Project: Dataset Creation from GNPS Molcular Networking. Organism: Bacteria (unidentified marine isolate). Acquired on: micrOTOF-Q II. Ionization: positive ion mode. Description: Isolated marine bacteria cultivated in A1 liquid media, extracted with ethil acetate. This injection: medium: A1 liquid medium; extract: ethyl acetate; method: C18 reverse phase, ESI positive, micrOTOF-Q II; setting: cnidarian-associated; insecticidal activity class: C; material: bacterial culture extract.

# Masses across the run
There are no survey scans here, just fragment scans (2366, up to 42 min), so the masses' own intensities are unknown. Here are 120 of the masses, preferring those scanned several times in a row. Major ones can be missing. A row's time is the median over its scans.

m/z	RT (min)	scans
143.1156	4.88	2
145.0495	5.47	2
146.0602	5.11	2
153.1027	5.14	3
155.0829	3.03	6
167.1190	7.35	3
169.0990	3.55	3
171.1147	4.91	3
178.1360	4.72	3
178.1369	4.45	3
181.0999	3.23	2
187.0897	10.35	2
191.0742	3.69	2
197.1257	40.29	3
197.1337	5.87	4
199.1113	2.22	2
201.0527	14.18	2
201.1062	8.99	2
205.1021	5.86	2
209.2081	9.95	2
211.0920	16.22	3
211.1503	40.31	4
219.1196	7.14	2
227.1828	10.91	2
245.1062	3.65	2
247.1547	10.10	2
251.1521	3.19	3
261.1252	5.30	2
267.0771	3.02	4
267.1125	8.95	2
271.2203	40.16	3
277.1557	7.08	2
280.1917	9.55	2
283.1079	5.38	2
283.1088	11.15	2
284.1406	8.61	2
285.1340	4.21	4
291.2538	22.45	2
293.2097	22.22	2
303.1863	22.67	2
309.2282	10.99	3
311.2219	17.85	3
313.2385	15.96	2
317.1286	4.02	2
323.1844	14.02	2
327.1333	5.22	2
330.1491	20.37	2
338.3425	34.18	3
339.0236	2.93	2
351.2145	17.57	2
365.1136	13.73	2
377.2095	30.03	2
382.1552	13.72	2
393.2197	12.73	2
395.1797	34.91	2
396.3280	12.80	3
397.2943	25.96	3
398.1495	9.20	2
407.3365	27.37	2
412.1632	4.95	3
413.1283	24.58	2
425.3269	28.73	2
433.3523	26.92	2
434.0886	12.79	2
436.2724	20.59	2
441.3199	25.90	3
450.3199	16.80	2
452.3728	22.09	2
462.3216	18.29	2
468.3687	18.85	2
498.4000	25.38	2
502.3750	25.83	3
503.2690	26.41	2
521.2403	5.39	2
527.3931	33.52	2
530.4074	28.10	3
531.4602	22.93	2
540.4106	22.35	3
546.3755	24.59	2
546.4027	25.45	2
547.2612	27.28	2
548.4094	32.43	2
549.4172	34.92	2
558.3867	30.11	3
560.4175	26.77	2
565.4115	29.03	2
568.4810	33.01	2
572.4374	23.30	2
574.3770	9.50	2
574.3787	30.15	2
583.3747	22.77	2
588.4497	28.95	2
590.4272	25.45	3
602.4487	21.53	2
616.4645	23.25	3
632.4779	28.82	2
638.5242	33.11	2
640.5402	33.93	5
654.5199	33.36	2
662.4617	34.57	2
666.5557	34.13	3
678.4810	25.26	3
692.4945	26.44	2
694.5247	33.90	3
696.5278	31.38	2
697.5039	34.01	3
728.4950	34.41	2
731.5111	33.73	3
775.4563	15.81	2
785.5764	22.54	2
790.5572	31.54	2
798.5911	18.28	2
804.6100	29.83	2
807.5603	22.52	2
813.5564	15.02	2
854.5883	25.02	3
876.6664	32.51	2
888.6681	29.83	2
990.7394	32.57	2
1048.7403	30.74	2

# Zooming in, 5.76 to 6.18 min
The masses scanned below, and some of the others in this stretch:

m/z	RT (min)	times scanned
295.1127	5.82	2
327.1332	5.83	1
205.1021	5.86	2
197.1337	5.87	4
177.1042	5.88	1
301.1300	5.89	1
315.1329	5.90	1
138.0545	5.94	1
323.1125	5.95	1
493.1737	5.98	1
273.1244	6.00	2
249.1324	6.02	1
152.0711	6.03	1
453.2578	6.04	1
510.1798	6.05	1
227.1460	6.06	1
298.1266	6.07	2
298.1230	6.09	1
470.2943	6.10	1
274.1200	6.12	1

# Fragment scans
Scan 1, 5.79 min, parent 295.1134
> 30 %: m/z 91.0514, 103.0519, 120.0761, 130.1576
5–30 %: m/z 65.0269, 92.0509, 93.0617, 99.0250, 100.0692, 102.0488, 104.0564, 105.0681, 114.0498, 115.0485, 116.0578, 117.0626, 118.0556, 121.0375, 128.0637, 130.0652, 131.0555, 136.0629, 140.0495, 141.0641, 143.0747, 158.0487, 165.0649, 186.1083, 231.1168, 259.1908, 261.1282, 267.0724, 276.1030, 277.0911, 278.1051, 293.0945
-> Neutral losses: C6H12O6 to 115.0485.

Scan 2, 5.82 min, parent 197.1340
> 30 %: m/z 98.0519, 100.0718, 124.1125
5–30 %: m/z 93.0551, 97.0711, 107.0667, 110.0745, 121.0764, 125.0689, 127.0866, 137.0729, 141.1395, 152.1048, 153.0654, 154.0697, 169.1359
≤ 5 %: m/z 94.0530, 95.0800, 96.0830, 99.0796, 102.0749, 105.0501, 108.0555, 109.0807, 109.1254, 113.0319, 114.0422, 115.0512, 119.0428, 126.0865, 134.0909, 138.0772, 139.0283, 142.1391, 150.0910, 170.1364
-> Unknown.

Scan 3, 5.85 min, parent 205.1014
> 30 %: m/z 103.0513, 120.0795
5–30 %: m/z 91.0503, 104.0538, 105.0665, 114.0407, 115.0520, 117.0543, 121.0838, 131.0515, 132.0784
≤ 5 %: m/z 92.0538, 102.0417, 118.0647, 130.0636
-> No confident match or formula.

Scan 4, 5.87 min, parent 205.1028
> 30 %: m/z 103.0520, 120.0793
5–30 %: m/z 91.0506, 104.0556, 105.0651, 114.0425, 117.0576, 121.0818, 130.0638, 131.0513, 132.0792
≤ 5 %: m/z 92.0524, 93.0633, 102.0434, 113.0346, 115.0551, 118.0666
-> Not annotated.

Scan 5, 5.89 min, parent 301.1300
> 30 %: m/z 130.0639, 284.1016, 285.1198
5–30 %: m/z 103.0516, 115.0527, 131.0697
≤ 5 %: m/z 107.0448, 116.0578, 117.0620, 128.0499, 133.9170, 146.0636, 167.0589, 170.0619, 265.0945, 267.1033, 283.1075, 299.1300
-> Neutral losses: NH3 to 284.1016. Low-mass fragments fit 130.0639 C9H8N+. Often a marker: 130.0639 (indole methylene); isomers are possible.

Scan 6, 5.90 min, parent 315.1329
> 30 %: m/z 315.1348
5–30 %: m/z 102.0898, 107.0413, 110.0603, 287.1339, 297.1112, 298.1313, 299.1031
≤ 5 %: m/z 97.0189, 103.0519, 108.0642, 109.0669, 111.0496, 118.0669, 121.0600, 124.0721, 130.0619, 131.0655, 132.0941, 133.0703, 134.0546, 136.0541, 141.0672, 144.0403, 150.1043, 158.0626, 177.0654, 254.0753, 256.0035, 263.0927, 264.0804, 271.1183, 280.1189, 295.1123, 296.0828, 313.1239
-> Low-mass fragments fit 110.0603 C6H8NO+, 108.0642 C3H10NO3+.

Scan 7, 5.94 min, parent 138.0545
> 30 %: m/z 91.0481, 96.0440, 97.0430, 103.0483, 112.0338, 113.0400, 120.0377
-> Ion formula probably C7H8NO2+. This scan alone may not settle the call. Much of the strong signal is not assigned to this ion.

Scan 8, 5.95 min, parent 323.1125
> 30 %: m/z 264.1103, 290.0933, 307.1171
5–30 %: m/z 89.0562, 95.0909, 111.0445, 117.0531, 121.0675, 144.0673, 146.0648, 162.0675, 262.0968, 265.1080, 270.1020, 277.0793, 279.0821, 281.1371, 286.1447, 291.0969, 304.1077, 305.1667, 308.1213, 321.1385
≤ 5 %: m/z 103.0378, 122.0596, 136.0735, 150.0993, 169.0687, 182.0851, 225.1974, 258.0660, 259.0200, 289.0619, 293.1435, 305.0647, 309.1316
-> Low-mass fragments fit 117.0531 C5H9O3+, 111.0445 C6H7O2+.

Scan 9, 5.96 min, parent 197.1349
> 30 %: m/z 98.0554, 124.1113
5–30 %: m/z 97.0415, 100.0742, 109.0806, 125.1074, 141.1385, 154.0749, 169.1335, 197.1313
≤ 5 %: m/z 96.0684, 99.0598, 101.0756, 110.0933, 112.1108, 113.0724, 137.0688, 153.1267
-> No annotation.

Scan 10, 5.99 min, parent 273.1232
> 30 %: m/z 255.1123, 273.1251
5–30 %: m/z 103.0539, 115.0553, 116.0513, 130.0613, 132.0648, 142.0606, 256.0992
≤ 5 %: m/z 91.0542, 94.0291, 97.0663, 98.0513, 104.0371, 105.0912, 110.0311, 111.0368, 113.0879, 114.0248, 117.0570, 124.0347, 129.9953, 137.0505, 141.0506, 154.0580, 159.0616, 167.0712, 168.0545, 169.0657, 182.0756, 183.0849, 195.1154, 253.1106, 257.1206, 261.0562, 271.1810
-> Low-mass fragments fit 105.0912 C5H13O2+, 103.0539 C8H7+, 94.0291 C5H4NO+, 91.0542 C7H7+.

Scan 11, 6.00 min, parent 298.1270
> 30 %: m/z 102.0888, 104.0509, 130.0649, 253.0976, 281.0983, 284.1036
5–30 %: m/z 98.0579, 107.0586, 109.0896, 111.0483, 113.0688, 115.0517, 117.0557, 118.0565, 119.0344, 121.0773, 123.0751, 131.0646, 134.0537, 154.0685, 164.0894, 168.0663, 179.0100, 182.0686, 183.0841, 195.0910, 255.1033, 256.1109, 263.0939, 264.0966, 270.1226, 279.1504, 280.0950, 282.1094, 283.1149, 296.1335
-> Neutral losses: NH3 to 281.0983. Low-mass fragments fit 130.0649 C9H8N+. Often a marker: 130.0649 (indole methylene); isomers are possible.

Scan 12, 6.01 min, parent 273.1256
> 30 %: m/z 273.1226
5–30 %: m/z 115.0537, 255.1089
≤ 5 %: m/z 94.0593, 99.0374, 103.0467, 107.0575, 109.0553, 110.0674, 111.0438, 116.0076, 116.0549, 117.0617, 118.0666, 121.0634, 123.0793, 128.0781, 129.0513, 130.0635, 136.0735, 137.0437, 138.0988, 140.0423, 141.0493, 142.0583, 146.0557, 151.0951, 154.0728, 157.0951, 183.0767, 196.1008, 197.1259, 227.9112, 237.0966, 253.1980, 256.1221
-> Ion formula probably C15H17N2O3+. This scan alone may not settle the call.

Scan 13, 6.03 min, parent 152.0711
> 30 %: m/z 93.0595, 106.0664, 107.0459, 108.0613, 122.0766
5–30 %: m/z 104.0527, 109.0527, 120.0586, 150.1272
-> Composition C8H10NO2+; not identified further. Much of the strong signal is not assigned to this ion.

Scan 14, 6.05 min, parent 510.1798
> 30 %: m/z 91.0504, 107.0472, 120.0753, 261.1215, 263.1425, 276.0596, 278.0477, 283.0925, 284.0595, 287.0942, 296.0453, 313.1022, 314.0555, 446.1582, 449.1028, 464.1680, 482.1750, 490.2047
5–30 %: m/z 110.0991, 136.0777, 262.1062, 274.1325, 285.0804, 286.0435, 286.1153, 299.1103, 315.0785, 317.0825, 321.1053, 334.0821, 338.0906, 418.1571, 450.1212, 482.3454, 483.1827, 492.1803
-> Neutral losses: CH2O2 to 464.1680, CH2O2 + H2O to 446.1582.

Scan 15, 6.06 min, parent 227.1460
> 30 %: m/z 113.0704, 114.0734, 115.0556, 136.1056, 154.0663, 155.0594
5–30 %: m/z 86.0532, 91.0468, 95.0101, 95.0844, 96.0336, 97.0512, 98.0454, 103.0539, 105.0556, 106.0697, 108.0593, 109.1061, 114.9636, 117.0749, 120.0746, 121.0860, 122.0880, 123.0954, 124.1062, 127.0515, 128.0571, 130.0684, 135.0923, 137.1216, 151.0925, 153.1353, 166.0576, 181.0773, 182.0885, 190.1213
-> Low-mass fragments fit 95.0844 C7H11+.

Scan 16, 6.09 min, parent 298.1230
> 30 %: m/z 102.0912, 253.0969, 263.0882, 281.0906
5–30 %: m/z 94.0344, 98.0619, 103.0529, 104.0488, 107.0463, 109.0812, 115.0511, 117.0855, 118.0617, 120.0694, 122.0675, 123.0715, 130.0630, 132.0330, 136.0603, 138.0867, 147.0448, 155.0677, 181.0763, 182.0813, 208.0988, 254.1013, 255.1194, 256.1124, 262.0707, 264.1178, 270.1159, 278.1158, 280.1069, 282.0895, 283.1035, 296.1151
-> Low-mass fragments fit 104.0488 C7H6N+, 102.0912 C5H12NO+.

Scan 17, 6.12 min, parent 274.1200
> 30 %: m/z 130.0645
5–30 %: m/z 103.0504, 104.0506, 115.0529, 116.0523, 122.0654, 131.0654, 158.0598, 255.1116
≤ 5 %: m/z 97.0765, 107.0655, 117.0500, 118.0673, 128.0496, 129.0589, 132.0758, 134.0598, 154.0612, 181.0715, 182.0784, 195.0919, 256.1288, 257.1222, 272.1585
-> C14H16N3O3+; most likely C14H15N3O3 as [M+H]+. No structure assigned. (p = 0.80).
Peak formulas, by exact mass:
  103.0504 C3H7N2O2+ loss of C11H9NO
  115.0529 C9H7+ loss of C5H9N3O3
  130.0645 C9H8N+ loss of C5H8N2O3
  154.0612 C6H8N3O2+ loss of C8H8O
  158.0598 C10H8NO+ loss of C4H8N2O2
  195.0919 C13H11N2+ loss of CH5NO3

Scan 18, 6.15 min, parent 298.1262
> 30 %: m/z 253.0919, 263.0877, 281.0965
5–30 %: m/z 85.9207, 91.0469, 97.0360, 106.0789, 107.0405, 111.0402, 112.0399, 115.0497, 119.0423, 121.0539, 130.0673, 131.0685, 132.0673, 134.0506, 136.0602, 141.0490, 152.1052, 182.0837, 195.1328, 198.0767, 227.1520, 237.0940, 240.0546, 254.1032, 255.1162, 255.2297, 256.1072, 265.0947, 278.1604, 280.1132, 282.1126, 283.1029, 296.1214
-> Candidate ion formulas, none certain: C18H20NOS+ 0.27; C10H24N3O3S2+ 0.08. Neutral losses: NH3 to 281.0965, H2O + NH3 to 263.0877. Low-mass fragments fit 115.0497 C4H7N2O2+.

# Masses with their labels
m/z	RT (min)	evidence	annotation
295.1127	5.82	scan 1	unassigned
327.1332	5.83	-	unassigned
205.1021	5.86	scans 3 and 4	unassigned
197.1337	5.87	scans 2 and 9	unassigned
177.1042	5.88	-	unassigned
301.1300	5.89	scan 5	unassigned
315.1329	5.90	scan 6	unassigned
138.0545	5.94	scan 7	tentatively C7H8NO2+ (the spectrum may be mixed)
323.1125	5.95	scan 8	unassigned
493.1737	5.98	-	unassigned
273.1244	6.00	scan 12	tentatively C15H17N2O3+
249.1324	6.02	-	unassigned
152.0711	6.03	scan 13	probably C8H10NO2+ (the spectrum may be mixed)
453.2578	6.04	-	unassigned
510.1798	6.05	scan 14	unassigned
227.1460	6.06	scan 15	unassigned
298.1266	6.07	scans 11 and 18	unassigned
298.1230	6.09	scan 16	unassigned
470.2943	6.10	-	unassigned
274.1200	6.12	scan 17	probably C14H15N3O3 [M+H]+